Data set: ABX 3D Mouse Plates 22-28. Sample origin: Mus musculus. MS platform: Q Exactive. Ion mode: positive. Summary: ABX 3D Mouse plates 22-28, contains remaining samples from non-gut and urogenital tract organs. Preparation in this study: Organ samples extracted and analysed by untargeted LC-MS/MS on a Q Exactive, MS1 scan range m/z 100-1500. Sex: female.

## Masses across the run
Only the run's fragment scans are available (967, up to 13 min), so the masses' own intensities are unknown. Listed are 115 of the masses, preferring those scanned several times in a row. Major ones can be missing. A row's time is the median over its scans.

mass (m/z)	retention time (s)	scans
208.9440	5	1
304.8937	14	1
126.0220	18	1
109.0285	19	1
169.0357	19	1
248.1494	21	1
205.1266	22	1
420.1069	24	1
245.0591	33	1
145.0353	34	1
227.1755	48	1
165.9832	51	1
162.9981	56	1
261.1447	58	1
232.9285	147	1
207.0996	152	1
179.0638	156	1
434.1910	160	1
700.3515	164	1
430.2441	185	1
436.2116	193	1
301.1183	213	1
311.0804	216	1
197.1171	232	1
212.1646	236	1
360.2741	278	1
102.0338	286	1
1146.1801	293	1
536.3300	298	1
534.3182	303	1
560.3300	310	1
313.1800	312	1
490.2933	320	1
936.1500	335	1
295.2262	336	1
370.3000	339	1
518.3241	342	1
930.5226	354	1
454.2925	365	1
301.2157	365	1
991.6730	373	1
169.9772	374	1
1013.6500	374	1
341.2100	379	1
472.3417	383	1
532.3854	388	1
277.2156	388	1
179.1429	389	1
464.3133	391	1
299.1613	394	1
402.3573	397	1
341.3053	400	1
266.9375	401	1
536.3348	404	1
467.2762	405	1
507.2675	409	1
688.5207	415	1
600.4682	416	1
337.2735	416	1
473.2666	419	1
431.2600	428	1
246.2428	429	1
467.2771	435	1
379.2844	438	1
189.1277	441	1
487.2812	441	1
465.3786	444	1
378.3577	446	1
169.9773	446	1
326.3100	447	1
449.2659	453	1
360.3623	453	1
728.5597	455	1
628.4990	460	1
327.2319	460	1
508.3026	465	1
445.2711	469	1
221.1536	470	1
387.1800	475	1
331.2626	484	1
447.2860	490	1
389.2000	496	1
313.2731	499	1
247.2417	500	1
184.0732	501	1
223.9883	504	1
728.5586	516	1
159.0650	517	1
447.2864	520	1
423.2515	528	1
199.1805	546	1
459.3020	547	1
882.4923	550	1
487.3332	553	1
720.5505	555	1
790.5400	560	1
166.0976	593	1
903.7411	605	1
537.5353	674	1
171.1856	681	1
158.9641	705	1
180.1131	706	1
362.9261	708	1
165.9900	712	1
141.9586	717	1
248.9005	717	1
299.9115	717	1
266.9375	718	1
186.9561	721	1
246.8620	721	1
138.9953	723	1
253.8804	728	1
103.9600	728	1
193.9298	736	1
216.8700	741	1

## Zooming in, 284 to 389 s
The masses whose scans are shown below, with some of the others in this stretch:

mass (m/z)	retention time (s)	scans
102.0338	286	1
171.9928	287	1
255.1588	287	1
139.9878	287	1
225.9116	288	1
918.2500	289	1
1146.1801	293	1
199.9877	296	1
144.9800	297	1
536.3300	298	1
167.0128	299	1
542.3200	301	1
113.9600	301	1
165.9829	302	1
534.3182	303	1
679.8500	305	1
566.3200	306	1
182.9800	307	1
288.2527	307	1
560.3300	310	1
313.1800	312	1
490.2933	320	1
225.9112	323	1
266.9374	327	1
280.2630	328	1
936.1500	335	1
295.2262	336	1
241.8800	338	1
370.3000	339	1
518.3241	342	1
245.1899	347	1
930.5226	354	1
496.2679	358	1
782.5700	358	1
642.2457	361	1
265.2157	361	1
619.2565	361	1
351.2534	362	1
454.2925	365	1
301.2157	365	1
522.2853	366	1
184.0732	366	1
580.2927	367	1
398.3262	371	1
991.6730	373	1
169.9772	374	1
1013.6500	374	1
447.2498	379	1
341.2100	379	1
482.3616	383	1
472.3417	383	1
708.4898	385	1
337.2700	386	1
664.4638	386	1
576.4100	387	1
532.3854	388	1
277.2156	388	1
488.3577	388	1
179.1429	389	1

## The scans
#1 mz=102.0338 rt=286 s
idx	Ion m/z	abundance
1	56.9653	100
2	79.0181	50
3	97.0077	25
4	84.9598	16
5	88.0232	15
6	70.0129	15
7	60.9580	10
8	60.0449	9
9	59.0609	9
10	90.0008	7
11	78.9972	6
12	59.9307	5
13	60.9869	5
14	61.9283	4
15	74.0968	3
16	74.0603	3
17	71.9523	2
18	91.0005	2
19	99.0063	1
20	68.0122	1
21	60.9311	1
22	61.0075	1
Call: Not annotated.

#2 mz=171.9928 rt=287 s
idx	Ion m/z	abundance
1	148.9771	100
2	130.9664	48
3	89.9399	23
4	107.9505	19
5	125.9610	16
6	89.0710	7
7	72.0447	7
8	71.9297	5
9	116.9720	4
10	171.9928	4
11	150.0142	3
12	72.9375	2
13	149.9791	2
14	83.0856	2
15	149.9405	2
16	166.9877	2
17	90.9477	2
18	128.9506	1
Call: Likely inorganic or metal-containing ion. (p = 0.80)

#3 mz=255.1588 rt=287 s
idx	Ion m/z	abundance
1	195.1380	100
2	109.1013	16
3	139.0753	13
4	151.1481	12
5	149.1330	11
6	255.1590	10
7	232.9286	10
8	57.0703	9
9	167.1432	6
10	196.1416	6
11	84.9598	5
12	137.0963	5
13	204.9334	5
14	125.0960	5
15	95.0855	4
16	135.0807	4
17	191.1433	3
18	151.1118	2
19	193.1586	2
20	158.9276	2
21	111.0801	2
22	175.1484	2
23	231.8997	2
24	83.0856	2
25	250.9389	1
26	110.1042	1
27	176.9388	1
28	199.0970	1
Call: Ion C14H23O4+, likely [M+H]+ of C14H22O4; structure open. (p = 0.90).
Peak formulas, by exact mass:
- 57.0703: C4H9+
- 95.0855: C7H11+
- 109.1013: C8H13+
- 125.0960: C8H13O+
- 137.0963: C9H13O+
- 139.0753: C8H11O2+
- 149.1330: C11H17+
- 151.1481: C11H19+
- 167.1432: C11H19O+
- 195.1380: C12H19O2+
- 255.1590: C14H23O4+ precursor

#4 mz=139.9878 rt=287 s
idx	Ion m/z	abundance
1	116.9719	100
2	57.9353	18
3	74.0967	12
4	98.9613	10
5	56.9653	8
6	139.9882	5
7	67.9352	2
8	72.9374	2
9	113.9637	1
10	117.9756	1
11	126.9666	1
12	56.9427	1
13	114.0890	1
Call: Likely inorganic or metal-containing ion. A better scan would help confirm this. (p = 0.78)

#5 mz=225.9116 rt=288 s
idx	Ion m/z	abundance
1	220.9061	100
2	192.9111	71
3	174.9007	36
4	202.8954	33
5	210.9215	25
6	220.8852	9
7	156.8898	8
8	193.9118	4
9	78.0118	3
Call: Likely inorganic or metal-containing ion. (p = 0.80)

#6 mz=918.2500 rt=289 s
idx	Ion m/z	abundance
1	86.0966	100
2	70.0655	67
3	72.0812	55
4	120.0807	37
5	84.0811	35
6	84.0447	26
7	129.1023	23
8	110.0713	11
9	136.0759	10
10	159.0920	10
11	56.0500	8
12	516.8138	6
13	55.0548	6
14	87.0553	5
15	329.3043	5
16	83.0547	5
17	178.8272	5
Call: By mass alone: 159.0920 C10H11N2+, 136.0759 C8H10NO+, 120.0807 C8H10N+, 87.0553 C3H7N2O+, 86.0966 C5H12N+, 84.0811 C5H10N+, 84.0447 C4H6NO+, 72.0812 C4H10N+, 70.0655 C4H8N+, 56.0500 C3H6N+, 55.0548 C4H7+. Often a marker: 120.0807 (phenylalanine immonium), 86.0966 (leucine or isoleucine immonium), 84.0811 (lysine or pipecolate immonium); isomers are possible.

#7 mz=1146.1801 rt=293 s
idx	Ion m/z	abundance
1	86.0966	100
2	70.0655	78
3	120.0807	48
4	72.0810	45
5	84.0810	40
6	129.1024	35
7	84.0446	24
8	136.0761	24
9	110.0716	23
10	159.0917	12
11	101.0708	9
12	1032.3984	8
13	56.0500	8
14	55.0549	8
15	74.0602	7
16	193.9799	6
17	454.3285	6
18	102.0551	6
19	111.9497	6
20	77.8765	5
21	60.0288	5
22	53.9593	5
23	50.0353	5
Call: By mass alone: 159.0917 C10H11N2+, 136.0761 C8H10NO+, 129.1024 C6H13N2O+, 120.0807 C8H10N+, 102.0551 C4H8NO2+, 101.0708 C4H9N2O+, 86.0966 C5H12N+, 84.0810 C5H10N+, 84.0446 C4H6NO+, 74.0602 C3H8NO+, 72.0810 C4H10N+, 70.0655 C4H8N+, 56.0500 C3H6N+, 55.0549 C4H7+. Often a marker: 136.0761 (tyrosine immonium), 120.0807 (phenylalanine immonium), 86.0966 (leucine or isoleucine immonium); isomers are possible.

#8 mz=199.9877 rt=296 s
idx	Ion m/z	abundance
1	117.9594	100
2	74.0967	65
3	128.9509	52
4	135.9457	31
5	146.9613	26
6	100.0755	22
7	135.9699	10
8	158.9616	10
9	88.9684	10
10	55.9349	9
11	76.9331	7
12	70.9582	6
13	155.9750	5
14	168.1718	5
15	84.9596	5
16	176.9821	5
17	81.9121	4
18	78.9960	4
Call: Likely inorganic or metal-containing ion. (p = 0.80)

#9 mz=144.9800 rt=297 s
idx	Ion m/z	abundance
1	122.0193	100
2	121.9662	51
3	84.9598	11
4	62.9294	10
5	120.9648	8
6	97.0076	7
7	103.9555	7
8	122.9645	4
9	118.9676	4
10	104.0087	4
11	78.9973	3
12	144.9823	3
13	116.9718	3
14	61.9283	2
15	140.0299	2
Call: Likely inorganic or metal-containing ion. (p = 0.80)

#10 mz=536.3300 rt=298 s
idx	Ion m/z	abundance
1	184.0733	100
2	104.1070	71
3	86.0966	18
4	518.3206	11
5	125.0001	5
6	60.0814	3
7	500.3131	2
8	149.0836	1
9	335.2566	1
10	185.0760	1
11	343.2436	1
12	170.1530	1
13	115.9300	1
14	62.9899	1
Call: Tentatively the lipid LPC 18:2;O (C26H50NO8P, [M+H]+). (p = 0.95).
Peak formulas, by exact mass:
- 86.0966: C5H12N+
- 104.1070: C5H14NO+
- 125.0001: C2H6O4P+
- 184.0733: C5H15NO4P+

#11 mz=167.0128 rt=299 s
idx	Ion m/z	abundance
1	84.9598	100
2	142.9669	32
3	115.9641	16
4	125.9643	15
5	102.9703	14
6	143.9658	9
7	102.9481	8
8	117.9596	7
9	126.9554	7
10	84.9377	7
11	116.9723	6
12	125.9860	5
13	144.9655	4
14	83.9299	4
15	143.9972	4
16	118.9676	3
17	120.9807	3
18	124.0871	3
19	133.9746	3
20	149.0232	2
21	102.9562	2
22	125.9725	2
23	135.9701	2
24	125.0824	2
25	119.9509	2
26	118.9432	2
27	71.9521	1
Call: Likely inorganic or metal-containing ion. (p = 0.80)

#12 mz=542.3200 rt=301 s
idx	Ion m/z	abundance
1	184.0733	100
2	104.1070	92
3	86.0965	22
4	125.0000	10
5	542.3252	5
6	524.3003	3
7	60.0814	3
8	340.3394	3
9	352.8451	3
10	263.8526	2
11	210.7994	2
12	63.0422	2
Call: Probably LPC 20:5, C28H48NO7P, as [M+H]+. (p = 0.81).
Peak formulas, by exact mass:
- 86.0965: C5H12N+
- 104.1070: C5H14NO+
- 125.0000: C2H6O4P+
- 184.0733: C5H15NO4P+
- 542.3252: C28H49NO7P+ precursor

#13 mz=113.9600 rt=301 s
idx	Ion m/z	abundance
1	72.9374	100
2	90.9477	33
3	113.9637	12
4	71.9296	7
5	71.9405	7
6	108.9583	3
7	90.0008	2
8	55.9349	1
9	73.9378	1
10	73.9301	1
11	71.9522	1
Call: Likely inorganic or metal-containing ion. (p = 0.80)

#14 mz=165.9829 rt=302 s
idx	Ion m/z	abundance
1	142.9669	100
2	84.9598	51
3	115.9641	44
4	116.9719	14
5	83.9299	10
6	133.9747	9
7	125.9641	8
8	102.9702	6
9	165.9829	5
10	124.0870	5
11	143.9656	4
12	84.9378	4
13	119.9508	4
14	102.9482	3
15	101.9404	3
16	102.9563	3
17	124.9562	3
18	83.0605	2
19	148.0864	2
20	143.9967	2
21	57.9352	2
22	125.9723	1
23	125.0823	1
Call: Likely inorganic or metal-containing ion. (p = 0.80)

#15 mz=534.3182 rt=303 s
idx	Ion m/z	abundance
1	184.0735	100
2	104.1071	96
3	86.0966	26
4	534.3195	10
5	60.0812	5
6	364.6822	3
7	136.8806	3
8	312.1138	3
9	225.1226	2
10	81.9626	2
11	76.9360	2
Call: Probably PC 18:2, C26H48NO8P, as [M+H]+. (p = 0.88).
Peak formulas, by exact mass:
- 60.0812: C3H10N+
- 86.0966: C5H12N+
- 104.1071: C5H14NO+
- 184.0735: C5H15NO4P+
- 534.3195: C26H49NO8P+ precursor

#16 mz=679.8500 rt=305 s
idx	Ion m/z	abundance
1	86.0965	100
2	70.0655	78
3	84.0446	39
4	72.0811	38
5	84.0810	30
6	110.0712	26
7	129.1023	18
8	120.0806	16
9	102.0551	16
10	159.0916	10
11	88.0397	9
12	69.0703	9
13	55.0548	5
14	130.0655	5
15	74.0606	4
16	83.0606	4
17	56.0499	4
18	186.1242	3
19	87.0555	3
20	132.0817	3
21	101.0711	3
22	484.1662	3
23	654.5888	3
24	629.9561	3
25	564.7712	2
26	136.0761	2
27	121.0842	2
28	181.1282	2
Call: By mass alone: 159.0916 C10H11N2+, 120.0806 C8H10N+, 110.0712 C5H8N3+, 102.0551 C4H8NO2+, 88.0397 C3H6NO2+, 86.0965 C5H12N+, 84.0810 C5H10N+, 84.0446 C4H6NO+, 72.0811 C4H10N+, 70.0655 C4H8N+, 69.0703 C5H9+, 55.0548 C4H7+. Often a marker: 120.0806 (phenylalanine immonium), 110.0712 (histidine immonium), 86.0965 (leucine or isoleucine immonium); isomers are possible.

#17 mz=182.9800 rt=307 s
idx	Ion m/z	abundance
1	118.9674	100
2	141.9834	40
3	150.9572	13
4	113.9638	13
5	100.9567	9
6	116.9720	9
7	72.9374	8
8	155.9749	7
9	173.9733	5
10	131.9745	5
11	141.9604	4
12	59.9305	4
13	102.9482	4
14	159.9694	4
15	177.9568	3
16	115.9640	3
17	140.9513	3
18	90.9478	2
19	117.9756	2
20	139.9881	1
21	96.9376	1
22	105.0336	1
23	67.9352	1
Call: Likely inorganic or metal-containing ion. (p = 0.80)

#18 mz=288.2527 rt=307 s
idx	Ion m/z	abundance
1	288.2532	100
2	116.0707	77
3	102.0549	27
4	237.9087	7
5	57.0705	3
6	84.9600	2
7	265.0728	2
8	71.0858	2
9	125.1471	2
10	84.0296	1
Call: Likely 2-(dodecylamino)-3-hydroxybutanoic acid, CCCCCCCCCCCCNC(C(=O)O)C(C)O or a close isomer (C16H33NO3, [M+H]+). (p = 0.78).
Peak formulas, by exact mass:
- 102.0549: C4H8NO2+
- 116.0707: C5H10NO2+
- 288.2532: C16H34NO3+ precursor
Structure candidates for C16H33NO3 [M+H]+, most likely first:
- 2-(dodecylamino)-3-hydroxybutanoic acid, CCCCCCCCCCCCNC(C(=O)O)C(C)O, p=34%
- 3-[2-hydroxydodecyl(methyl)amino]propanoic acid, CCCCCCCCCCC(O)CN(C)CCC(=O)O, p=6%
- something else, p=60%

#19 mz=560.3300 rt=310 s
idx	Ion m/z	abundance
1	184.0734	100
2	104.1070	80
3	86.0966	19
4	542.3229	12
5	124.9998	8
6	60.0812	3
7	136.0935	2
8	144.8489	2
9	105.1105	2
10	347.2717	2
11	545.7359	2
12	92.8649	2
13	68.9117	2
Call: Ion C28H51NO8P+, likely [M+H]+ of C28H50NO8P; structure open. (p = 0.97). Class: Glycerophospholipids.
Peak formulas, by exact mass:
- 86.0966: C5H12N+
- 104.1070: C5H14NO+
- 124.9998: C2H6O4P+
- 184.0734: C5H15NO4P+
- 542.3229: C28H49NO7P+

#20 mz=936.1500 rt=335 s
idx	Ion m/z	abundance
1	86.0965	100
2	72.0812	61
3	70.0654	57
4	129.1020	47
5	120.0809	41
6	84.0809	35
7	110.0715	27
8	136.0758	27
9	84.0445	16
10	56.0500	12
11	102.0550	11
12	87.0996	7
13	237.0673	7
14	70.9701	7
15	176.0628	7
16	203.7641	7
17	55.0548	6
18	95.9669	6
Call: By mass alone: 136.0758 C8H10NO+, 120.0809 C8H10N+, 102.0550 C4H8NO2+, 86.0965 C5H12N+, 84.0809 C5H10N+, 84.0445 C4H6NO+, 72.0812 C4H10N+, 70.0654 C4H8N+, 56.0500 C3H6N+, 55.0548 C4H7+. Often a marker: 136.0758 (tyrosine immonium), 120.0809 (phenylalanine immonium), 86.0965 (leucine or isoleucine immonium); isomers are possible.

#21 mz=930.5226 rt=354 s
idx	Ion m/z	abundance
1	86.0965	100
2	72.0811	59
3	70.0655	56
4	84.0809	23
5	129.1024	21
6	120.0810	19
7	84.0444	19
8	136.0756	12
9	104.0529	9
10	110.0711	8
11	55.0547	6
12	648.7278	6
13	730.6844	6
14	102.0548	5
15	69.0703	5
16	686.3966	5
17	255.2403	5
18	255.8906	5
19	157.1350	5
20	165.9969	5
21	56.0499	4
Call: By mass alone: 120.0810 C8H10N+, 110.0711 C5H8N3+, 102.0548 C4H8NO2+, 86.0965 C5H12N+, 84.0809 C5H10N+, 84.0444 C4H6NO+, 72.0811 C4H10N+, 70.0655 C4H8N+, 69.0703 C5H9+, 55.0547 C4H7+. Often a marker: 120.0810 (phenylalanine immonium), 86.0965 (leucine or isoleucine immonium), 84.0809 (lysine or pipecolate immonium); isomers are possible.

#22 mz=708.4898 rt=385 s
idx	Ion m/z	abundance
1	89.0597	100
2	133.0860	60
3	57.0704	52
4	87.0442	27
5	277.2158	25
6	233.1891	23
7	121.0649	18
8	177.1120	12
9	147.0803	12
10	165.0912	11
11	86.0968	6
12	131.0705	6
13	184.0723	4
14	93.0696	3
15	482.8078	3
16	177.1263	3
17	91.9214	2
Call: [M+NH4]+ of C36H66O12, probably Octoxynol-11, CC(C)(C)CC(C)(C)c1ccc(OCCOCCOCCOCCOCCOCCOCCOCCOCCOCCOCCO)cc1. (p = 0.75).
Peak formulas, by exact mass:
- 57.0704: C4H9+ from *C(C)(C)C
- 87.0442: C4H7O2+
- 89.0597: C4H9O2+ from *CCOCCO
- 121.0649: C8H9O+
- 131.0705: C6H11O3+
- 133.0860: C6H13O3+ from *CCOCCOCCO
- 147.0803: C10H11O+
- 165.0912: C10H13O2+
- 177.1120: C8H17O4+ from *CCOCCOCCOCCO
- 233.1891: C16H25O+ from *CCOc1ccc(C(C)(C)CC(C)(C)C)cc1
- 277.2158: C18H29O2+ from *CCOCCOc1ccc(C(C)(C)CC(C)(C)C)cc1
Structure candidates for C36H66O12 [M+NH4]+, most likely first:
- Octoxynol-11, CC(C)(C)CC(C)(C)c1ccc(OCCOCCOCCOCCOCCOCCOCCOCCOCCOCCOCCO)cc1, p=75%
- CCCCCCCCc1ccc(OCCOCCOCCOCCOCCOCCOCCOCCOCCOCCOCCO)cc1, p=3%
- something else, p=22%

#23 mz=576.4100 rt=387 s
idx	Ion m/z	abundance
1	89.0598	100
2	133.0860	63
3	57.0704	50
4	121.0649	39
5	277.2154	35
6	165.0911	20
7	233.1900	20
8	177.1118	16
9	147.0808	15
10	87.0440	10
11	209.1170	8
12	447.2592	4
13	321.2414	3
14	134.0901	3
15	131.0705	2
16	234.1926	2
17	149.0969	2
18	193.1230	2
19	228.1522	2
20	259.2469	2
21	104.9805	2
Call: [M+NH4]+ of C30H54O9; best candidate, uncertain: Anapoe-X-114, CC(C)(C)CC(C)(C)c1ccc(OCCOCCOCCOCCOCCOCCOCCOCCO)cc1. (p = 0.53).
Peak formulas, by exact mass:
- 57.0704: C4H9+
- 87.0440: C4H7O2+
- 89.0598: C4H9O2+
- 121.0649: C8H9O+
- 133.0860: C6H13O3+
- 147.0808: C10H11O+
- 165.0911: C10H13O2+
- 177.1118: C8H17O4+
- 209.1170: C12H17O3+
- 233.1900: C16H25O+
- 277.2154: C18H29O2+
- 447.2592: C22H39O9+
Structure candidates for C30H54O9 [M+NH4]+, most likely first:
- Anapoe-X-114, CC(C)(C)CC(C)(C)c1ccc(OCCOCCOCCOCCOCCOCCOCCOCCO)cc1, p=53%
- CCCCCCCCc1ccc(OCCOCCOCCOCCOCCOCCOCCOCCO)cc1, p=11%
- something else, p=36%

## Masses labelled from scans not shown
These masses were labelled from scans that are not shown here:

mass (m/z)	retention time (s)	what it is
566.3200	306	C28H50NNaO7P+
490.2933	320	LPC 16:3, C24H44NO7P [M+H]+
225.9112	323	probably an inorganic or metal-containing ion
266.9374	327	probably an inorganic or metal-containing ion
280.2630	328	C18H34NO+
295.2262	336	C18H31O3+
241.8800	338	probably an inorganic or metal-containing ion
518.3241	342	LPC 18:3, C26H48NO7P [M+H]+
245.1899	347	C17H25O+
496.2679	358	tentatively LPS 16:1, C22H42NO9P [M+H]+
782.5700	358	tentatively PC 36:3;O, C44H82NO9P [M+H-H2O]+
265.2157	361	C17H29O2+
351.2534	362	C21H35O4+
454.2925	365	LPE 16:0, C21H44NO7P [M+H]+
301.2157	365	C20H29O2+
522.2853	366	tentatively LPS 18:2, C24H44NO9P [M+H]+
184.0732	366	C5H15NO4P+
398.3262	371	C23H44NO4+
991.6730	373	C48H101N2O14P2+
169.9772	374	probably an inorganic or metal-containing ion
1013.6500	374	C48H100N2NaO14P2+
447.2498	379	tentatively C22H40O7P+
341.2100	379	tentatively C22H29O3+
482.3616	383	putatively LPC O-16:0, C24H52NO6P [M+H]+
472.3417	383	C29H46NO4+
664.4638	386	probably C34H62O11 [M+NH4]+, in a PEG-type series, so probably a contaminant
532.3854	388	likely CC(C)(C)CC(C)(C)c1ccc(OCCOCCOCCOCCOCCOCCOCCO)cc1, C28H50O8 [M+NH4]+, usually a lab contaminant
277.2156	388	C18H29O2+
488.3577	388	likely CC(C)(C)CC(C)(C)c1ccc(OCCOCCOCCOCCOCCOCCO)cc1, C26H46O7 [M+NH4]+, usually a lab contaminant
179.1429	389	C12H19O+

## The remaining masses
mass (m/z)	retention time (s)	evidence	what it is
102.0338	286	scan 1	unassigned
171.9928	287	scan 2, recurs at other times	probably an inorganic or metal-containing ion (perhaps background, or a peak's tail)
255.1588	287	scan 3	probably C14H22O4 [M+H]+
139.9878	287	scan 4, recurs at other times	probably an inorganic or metal-containing ion (perhaps background, or a peak's tail)
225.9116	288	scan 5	probably an inorganic or metal-containing ion
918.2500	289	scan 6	unassigned
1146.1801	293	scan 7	unassigned
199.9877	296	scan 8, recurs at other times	probably an inorganic or metal-containing ion (perhaps background, or a peak's tail)
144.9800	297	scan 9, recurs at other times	probably an inorganic or metal-containing ion (perhaps background, or a peak's tail)
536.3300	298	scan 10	tentatively LPC 18:2;O, C26H50NO8P [M+H]+
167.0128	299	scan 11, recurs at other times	probably an inorganic or metal-containing ion (perhaps background, or a peak's tail)
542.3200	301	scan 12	likely LPC 20:5, C28H48NO7P [M+H]+
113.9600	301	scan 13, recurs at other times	probably an inorganic or metal-containing ion (perhaps background, or a peak's tail)
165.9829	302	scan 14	probably an inorganic or metal-containing ion
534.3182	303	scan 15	likely PC 18:2, C26H48NO8P [M+H]+
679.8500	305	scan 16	unassigned
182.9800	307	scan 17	probably an inorganic or metal-containing ion
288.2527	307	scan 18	likely 2-(dodecylamino)-3-hydroxybutanoic acid or an isomer, C16H33NO3 [M+H]+
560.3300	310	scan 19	probably C28H50NO8P [M+H]+
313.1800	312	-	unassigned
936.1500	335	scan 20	unassigned
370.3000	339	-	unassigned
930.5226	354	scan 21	unassigned
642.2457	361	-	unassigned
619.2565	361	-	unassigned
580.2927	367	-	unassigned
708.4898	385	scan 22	likely Octoxynol-11, C36H66O12 [M+NH4]+, usually a lab contaminant
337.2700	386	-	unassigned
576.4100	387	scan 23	tentatively Anapoe-X-114, C30H54O9 [M+NH4]+, usually a lab contaminant